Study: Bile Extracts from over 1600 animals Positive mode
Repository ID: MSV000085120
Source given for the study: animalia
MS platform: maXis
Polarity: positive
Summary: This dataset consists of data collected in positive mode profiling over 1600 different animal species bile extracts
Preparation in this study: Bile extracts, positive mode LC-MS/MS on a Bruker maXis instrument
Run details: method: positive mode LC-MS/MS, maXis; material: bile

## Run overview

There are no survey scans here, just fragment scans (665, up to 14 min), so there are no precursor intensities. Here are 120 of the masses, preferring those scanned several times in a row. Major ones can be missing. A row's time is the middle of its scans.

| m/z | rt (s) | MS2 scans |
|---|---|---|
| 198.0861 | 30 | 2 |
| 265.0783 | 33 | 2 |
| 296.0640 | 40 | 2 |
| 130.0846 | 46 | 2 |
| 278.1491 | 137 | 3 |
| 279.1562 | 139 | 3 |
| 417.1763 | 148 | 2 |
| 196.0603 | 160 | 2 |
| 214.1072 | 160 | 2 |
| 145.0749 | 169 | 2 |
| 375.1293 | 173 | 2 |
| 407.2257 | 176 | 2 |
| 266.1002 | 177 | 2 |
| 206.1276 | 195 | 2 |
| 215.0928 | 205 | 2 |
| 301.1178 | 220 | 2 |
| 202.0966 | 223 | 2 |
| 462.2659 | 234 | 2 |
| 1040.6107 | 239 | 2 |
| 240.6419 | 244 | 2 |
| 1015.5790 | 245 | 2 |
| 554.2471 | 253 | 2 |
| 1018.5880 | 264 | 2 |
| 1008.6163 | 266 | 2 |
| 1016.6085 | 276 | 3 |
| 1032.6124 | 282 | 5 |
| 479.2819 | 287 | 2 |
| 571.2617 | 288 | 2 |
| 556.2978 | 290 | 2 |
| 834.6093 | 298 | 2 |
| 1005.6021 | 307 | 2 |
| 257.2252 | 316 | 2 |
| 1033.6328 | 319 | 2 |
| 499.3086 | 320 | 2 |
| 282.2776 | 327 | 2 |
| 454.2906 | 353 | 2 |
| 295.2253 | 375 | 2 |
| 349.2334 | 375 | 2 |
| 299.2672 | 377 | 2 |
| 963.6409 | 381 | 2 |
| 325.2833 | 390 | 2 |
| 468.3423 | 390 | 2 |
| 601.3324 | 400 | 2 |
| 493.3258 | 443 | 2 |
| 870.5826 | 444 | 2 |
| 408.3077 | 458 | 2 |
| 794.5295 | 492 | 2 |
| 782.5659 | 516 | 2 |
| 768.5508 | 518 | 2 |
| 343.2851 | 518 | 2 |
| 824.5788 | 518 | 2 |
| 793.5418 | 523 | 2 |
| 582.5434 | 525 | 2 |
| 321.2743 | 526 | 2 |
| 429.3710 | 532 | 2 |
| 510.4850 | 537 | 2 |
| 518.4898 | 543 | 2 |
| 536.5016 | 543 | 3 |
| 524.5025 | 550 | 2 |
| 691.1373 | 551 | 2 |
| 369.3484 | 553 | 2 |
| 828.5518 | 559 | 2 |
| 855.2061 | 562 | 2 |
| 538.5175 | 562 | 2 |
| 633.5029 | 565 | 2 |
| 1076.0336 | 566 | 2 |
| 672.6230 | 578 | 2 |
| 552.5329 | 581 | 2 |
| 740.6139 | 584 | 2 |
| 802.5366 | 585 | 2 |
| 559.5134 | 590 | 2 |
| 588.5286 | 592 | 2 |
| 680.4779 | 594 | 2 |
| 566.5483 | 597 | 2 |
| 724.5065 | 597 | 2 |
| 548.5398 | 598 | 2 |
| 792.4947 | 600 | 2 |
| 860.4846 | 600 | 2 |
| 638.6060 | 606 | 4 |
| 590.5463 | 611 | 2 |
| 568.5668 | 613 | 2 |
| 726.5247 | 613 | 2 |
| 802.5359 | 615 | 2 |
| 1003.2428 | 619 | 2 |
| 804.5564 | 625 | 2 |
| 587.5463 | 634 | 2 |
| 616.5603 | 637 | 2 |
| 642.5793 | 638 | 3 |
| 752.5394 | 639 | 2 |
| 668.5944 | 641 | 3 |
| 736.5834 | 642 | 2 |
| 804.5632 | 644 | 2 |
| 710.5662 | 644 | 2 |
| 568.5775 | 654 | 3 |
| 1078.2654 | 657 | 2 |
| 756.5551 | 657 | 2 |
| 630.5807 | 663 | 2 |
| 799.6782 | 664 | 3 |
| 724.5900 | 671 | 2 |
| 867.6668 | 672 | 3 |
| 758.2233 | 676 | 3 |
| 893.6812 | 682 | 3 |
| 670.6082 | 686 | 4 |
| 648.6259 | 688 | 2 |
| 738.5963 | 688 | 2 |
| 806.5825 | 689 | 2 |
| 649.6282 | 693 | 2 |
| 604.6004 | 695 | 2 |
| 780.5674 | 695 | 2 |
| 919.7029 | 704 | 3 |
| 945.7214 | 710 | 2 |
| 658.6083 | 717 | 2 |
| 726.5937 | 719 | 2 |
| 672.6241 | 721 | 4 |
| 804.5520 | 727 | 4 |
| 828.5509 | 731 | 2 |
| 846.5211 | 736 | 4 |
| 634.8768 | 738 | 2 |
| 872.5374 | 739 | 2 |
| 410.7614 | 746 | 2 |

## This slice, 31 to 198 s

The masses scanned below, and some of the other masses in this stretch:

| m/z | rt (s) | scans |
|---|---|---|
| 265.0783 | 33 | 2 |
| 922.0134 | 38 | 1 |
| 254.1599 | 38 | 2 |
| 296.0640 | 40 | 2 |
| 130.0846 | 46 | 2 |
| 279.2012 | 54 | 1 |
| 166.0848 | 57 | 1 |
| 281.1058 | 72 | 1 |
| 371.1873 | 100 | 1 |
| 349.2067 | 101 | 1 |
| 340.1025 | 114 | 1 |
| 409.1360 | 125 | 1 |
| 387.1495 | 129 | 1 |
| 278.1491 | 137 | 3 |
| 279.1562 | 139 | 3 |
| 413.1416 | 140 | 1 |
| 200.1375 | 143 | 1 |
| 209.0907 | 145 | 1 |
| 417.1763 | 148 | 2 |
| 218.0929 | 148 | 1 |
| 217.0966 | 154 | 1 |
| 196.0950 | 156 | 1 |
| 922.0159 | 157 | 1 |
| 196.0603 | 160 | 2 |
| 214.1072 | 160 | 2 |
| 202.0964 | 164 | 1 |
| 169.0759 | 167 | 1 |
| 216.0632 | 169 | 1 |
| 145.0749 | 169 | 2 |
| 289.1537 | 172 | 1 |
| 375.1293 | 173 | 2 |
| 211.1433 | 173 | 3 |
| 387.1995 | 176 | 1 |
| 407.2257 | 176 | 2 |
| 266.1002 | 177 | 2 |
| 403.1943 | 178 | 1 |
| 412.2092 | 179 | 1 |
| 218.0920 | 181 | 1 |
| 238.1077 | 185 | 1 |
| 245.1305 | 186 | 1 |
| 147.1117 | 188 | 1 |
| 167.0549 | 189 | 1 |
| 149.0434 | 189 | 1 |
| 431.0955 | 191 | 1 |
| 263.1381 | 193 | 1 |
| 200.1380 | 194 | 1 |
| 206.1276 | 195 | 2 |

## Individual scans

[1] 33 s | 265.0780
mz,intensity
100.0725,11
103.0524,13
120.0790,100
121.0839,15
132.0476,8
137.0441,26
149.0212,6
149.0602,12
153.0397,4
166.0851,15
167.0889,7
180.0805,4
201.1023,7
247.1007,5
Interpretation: Ion formula probably C10H14N2NaO5+. This ion alone may not settle the call. Estimated probability 0.73.
Assigned peaks:
166.0851 C9H12NO2+ loss of CH2NNaO3
149.0602 C9H9O2+
137.0441 C4H9O5+

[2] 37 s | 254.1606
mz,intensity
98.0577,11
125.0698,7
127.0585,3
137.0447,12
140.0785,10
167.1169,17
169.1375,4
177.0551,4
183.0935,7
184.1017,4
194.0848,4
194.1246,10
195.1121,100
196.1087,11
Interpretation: Tentatively Verpacamide A, NC(N)=NCCCC1NC(=O)C2CCCN2C1=O or a related isomer (C11H19N5O2, [M+H]+). This scan alone may not settle the call. Estimated probability 0.57.
Assigned peaks:
195.1121 C10H15N2O2+ loss of CH5N3
167.1169 C9H15N2O+ loss of C2H5N3O
137.0447 C5H5N4O+
125.0698 C6H9N2O+

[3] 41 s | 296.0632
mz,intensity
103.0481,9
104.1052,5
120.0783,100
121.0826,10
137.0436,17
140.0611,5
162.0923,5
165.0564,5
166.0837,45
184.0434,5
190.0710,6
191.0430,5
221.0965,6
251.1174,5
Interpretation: Low-mass fragments fit 103.0481 C3H7N2O2+. Formula candidates: C8H15N3O7P+ 0.08. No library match.

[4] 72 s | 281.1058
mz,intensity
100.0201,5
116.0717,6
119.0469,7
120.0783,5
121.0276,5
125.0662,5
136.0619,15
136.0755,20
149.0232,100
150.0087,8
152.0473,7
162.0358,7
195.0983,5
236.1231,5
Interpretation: Formula candidates: C12H17N4O2S+ 0.18. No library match.

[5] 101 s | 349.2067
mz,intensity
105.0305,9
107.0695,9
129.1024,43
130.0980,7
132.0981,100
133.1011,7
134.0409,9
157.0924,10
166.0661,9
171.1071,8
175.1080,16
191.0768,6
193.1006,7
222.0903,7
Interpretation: Low-mass fragments fit 129.1024 C6H13N2O+, 107.0695 C4H11O3+. No formula scored well. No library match.

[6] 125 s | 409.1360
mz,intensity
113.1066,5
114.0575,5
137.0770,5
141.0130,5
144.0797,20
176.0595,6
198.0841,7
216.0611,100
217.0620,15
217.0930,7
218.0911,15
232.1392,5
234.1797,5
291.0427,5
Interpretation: Ion formula probably C20H22N2NaO6+. This ion alone may not settle the call. Estimated probability 0.69.
Assigned peaks:
218.0911 C14H13NNa+
217.0930 C10H14N2NaO2+
216.0611 C10H11NNaO3+
144.0797 C10H10N+
113.1066 C6H13N2+

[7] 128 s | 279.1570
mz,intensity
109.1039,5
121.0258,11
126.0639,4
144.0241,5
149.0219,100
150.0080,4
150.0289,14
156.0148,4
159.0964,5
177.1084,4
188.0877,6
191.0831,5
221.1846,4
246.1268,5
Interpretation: Ion C16H23O4+, likely [M+H]+ of C16H22O4; structure open. Estimated probability 0.87. Class: Benzene and substituted derivatives.
Assigned peaks:
191.0831 C15H11+
149.0219 C8H5O3+
Structure candidates for C16H22O4 [M+H]+, most likely first:
Dibutyl phthalate, CCCCOC(=O)c1ccccc1C(=O)OCCCC, p=0.34
Diisobutyl phthalate, CC(C)COC(=O)c1ccccc1C(=O)OCC(C)C, p=0.07
something else, p=0.59

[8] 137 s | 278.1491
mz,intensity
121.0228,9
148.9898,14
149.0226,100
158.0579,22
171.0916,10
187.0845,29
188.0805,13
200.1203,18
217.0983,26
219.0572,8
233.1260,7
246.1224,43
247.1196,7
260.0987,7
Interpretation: Precursor loses CH4O to 246.1224, C3H9NO2 to 187.0845. Formula candidates: C14H20N3O3+ 0.39. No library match.

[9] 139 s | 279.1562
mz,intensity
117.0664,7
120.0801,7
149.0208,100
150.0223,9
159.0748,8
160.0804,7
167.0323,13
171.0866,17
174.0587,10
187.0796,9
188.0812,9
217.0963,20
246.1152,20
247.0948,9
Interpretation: Composition C16H23O4+; not identified further. This scan alone may not settle the call. Some main peaks are unassigned, so the spectrum may be mixed.

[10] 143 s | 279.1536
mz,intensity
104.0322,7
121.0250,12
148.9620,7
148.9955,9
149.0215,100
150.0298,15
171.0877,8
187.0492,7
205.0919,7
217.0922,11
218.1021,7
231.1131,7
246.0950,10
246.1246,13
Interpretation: Low-mass fragments fit 104.0322 C3H6NO3+. No formula scored well. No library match.

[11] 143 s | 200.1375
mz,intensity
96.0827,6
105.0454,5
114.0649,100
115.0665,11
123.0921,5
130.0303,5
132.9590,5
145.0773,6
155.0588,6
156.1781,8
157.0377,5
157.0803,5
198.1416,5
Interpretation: Formula candidates: C9H18N3O2+ 0.08. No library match.

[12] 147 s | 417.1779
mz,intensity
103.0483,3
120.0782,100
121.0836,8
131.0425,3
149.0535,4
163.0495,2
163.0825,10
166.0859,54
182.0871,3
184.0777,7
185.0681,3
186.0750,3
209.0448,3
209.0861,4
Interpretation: Ion formula probably C20H25N4O6+. This ion alone may not settle the call. Estimated probability 0.56.
Assigned peaks:
166.0859 C9H12NO2+
163.0825 C4H11N4O3+

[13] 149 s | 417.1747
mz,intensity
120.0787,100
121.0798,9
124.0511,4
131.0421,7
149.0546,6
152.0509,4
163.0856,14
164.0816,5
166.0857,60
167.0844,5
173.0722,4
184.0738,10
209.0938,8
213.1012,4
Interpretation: Ion C20H25N4O6+, likely [2M+H]+ of C10H12N2O3; structure open. This ion alone may not settle the call. Estimated probability 0.81.
Assigned peaks:
213.1012 C13H13N2O+
209.0938 C15H13O+
167.0844 C13H11+
166.0857 C9H12NO2+
164.0816 C8H10N3O+
163.0856 C9H11N2O+
149.0546 C4H9N2O4+
120.0787 C8H10N+

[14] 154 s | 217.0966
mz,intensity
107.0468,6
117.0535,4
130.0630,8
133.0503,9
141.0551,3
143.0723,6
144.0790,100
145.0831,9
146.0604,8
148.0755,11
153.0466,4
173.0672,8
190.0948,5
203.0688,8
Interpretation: Ion C12H13N2O2+, likely [M+H]+ of C12H12N2O2; structure open. Estimated probability 0.91. Class: Indoles and derivatives.
Assigned peaks:
148.0755 C9H10NO+ loss of C3H3NO
146.0604 C9H8NO+ loss of C3H5NO
144.0790 C10H10N+ loss of C2H3NO2
130.0630 C9H8N+ loss of C3H5NO2

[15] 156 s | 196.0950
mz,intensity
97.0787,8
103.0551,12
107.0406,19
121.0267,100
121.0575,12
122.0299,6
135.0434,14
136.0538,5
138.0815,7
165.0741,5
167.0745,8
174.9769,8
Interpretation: Formula candidates: C10H14NO3+ 0.27. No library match.

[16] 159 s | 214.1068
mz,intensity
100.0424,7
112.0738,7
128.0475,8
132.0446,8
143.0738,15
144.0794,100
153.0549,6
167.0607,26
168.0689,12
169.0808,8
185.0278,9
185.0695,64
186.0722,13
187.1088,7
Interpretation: No formula scored well. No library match.

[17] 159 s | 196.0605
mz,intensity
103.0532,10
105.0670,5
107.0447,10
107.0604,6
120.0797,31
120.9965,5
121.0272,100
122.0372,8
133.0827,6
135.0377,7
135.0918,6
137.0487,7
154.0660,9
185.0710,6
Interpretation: Ion C9H10NO4+, likely [M+H]+ of C9H9NO4; structure open. Estimated probability 0.90.
Assigned peaks:
121.0272 C7H5O2+ loss of C2H5NO2
103.0532 C8H7+ loss of CH3NO4
Structure candidates for C9H9NO4 [M+H]+, most likely first:
m-Hydroxyhippuric acid, O=C(O)CNC(=O)c1cccc(O)c1, p=0.16
4-Hydroxyhippuric acid, O=C(O)CNC(=O)c1ccc(O)cc1, p=0.06
Salicyluric acid, O=C(O)CNC(=O)c1ccccc1O, p=0.05
salamidacetic acid, NC(=O)c1ccccc1OCC(=O)O, p=0.04
something else, p=0.69

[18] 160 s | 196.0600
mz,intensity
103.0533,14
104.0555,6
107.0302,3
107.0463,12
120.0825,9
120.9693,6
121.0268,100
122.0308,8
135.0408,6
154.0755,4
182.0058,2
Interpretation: Composition C9H10NO4+; not identified further. This scan alone may not settle the call. Estimated probability 0.93.
Assigned peaks:
121.0268 C7H5O2+ loss of C2H5NO2
103.0533 C8H7+ loss of CH3NO4

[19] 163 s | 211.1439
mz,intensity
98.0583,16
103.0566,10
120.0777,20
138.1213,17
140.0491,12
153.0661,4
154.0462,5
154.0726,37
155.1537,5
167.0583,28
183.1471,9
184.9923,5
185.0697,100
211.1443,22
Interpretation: Ion formula probably C11H19N2O2+. Some main peaks are unassigned, so the spectrum may be mixed.

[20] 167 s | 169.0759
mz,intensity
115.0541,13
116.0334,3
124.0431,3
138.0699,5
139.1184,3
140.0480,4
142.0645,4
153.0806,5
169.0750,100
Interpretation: Ion C11H9N2+, likely [M+H]+ of C11H8N2; structure open. Estimated probability 0.93.
Assigned peaks:
169.0750 C11H9N2+ (precursor)
142.0645 C10H8N+ loss of HCN
140.0480 C10H6N+ loss of CH3N
115.0541 C9H7+ loss of C2H2N2
Structure candidates for C11H8N2 [M+H]+, most likely first:
Carboline, c1ccc2c(c1)[nH]c1ncccc12, p=0.26
Norharman, c1ccc2c(c1)[nH]c1cnccc12, p=0.19
something else, p=0.55

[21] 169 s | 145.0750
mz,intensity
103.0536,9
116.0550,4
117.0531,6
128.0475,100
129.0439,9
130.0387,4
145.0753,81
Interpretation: [M+H]+ of C9H8N2; best candidate, uncertain: 4-Aminoquinoline, Nc1ccnc2ccccc12. Estimated probability 0.56. Class: Quinolines and derivatives.
Assigned peaks:
145.0753 C9H9N2+ (precursor)
129.0439 C8H5N2+ loss of CH4
128.0475 C9H6N+ loss of NH3
103.0536 C8H7+ loss of CH2N2
Structure candidates for C9H8N2 [M+H]+, most likely first:
4-Aminoquinoline, Nc1ccnc2ccccc12, p=0.56
2-aminoquinoline, Nc1ccc2ccccc2n1, p=0.15
something else, p=0.29

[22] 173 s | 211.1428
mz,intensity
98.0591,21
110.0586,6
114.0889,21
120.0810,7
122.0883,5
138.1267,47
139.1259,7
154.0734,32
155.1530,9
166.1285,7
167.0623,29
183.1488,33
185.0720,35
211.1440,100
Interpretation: Tentatively Cyclo(proline-leucine), CC(C)CC1NC(=O)C2CCCN2C1=O or a related isomer (C11H18N2O2, [M+H]+). Estimated probability 0.58. Class: Carboxylic acids and derivatives.
Assigned peaks:
211.1440 C11H19N2O2+ (precursor)
183.1488 C10H19N2O+ loss of CO
155.1530 C9H19N2+ loss of C2O2
138.1267 C9H16N+ loss of C2H3NO2
120.0810 C8H10N+ loss of C3H9NO2
110.0586 C6H8NO+
98.0591 C5H8NO+

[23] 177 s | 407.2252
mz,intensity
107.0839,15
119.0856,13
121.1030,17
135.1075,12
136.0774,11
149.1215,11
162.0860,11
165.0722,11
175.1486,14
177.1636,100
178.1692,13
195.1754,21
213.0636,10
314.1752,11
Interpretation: Ion formula probably C19H35O9+. This scan alone may not settle the call. Estimated probability 0.76.
Assigned peaks:
177.1636 C13H21+
175.1486 C13H19+
119.0856 C9H11+
107.0839 C8H11+

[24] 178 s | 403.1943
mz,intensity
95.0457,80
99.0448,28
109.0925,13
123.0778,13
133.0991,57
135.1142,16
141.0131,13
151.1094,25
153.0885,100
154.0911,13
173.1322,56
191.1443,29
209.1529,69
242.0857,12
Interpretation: Ion formula probably C19H31O9+. Some main peaks are unassigned, so the spectrum may be mixed.

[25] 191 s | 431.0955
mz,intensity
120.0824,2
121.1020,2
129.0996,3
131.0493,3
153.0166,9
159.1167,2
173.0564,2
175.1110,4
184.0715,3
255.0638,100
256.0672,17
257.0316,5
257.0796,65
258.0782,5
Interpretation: Ion C21H19O10+, likely [M+H]+ of C21H18O10; structure open. Estimated probability 0.86. Class: Isoflavonoids.
Assigned peaks:
257.0796 C15H13O4+
255.0638 C15H11O4+
153.0166 C7H5O4+
Structure candidates for C21H18O10 [M+H]+, most likely first:
daidzein-7-o-glucuronide, O=C(O)C1OC(Oc2ccc3c(=O)c(-c4ccc(O)cc4)coc3c2)C(O)C(O)C1O, p=0.45
Daidzein 4'-O-glucuronide, O=C(O)C1OC(Oc2ccc(-c3coc4cc(O)ccc4c3=O)cc2)C(O)C(O)C1O, p=0.05
something else, p=0.50

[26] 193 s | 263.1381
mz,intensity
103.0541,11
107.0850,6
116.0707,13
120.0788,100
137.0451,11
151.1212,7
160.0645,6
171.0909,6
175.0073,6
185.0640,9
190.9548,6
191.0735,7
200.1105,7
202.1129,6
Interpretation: Ion C14H19N2O3+, likely [M+H]+ of C14H18N2O3; structure open. Estimated probability 0.75. Class: Carboxylic acids and derivatives.
Assigned peaks:
171.0909 C11H11N2+ loss of C3H8O3
151.1212 C9H15N2+
120.0788 C8H10N+
116.0707 C5H10NO2+
107.0850 C8H11+
103.0541 C8H7+

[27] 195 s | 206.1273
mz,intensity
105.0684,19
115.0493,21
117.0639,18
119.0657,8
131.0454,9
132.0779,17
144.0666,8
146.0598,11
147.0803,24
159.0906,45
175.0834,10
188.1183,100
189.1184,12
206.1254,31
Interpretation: Precursor loses CH5N to 175.0834. Formula candidates: C11H16N3O+ 0.85. If right, neutral C11H15N3O, [M+H]+. If C11H16N3O+: peaks explained: 188.1183 C11H14N3+, 159.0906 C10H11N2+, 147.0803 C10H11O+, 146.0598 C9H8NO+, 105.0684 C8H9+. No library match.

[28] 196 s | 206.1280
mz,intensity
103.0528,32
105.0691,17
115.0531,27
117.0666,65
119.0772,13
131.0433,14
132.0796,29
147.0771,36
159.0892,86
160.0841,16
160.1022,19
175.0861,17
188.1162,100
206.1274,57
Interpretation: Precursor loses H2O to 188.1162, CH5N to 175.0861. Low-mass fragments fit 105.0691 C8H9+. No formula scored well. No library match.

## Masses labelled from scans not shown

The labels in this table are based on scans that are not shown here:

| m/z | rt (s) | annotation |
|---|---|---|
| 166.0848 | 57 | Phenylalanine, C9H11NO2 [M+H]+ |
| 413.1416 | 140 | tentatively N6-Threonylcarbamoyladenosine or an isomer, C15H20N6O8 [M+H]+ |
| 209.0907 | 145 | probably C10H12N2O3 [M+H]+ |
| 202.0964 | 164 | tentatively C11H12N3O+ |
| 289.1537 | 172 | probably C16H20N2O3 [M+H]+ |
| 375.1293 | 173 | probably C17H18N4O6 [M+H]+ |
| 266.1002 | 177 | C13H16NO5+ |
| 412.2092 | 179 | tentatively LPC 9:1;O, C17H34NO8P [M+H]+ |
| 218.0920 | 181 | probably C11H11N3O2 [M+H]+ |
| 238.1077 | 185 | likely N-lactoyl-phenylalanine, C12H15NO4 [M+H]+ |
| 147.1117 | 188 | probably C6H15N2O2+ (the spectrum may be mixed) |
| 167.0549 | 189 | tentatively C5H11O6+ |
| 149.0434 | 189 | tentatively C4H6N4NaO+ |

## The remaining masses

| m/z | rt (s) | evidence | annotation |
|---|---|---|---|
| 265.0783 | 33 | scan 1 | tentatively C10H14N2NaO5+ |
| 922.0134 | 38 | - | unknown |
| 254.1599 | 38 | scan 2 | tentatively Verpacamide A or an isomer, C11H19N5O2 [M+H]+ |
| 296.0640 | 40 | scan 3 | unknown |
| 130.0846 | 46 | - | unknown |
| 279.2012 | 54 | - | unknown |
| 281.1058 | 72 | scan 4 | unknown |
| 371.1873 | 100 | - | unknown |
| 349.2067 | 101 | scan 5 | unknown |
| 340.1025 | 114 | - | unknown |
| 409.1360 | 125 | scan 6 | tentatively C20H22N2NaO6+ |
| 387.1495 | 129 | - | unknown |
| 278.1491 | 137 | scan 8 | unknown |
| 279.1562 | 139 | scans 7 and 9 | probably C16H22O4 [M+H]+ |
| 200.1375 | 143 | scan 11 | unknown |
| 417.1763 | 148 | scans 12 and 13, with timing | probably [2M+H]+ of the molecule that gives 209.0907 (C10H12N2O3) |
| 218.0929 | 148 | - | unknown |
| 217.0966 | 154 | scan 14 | probably C12H12N2O2 [M+H]+ |
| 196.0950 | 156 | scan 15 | unknown |
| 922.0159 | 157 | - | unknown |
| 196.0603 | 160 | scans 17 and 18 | probably C9H9NO4 [M+H]+ |
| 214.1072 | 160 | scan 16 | unknown |
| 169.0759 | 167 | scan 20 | probably C11H8N2 [M+H]+ |
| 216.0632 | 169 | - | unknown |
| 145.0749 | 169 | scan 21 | tentatively 4-Aminoquinoline, C9H8N2 [M+H]+ |
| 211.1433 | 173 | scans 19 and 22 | tentatively Cyclo(proline-leucine) or an isomer, C11H18N2O2 [M+H]+ |
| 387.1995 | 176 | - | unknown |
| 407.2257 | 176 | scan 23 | tentatively C19H35O9+ |
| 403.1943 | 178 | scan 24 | tentatively C19H31O9+ (the spectrum may be mixed) |
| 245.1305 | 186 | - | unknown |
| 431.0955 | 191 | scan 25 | probably C21H18O10 [M+H]+ |
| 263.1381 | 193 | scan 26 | probably C14H18N2O3 [M+H]+ |
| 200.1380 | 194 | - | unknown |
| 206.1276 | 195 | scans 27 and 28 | unknown |

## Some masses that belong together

- At 145 s, 2 masses probably come from one molecule, C10H12N2O3: 209.0907 [M+H]+ and 417.1763 [2M+H]+.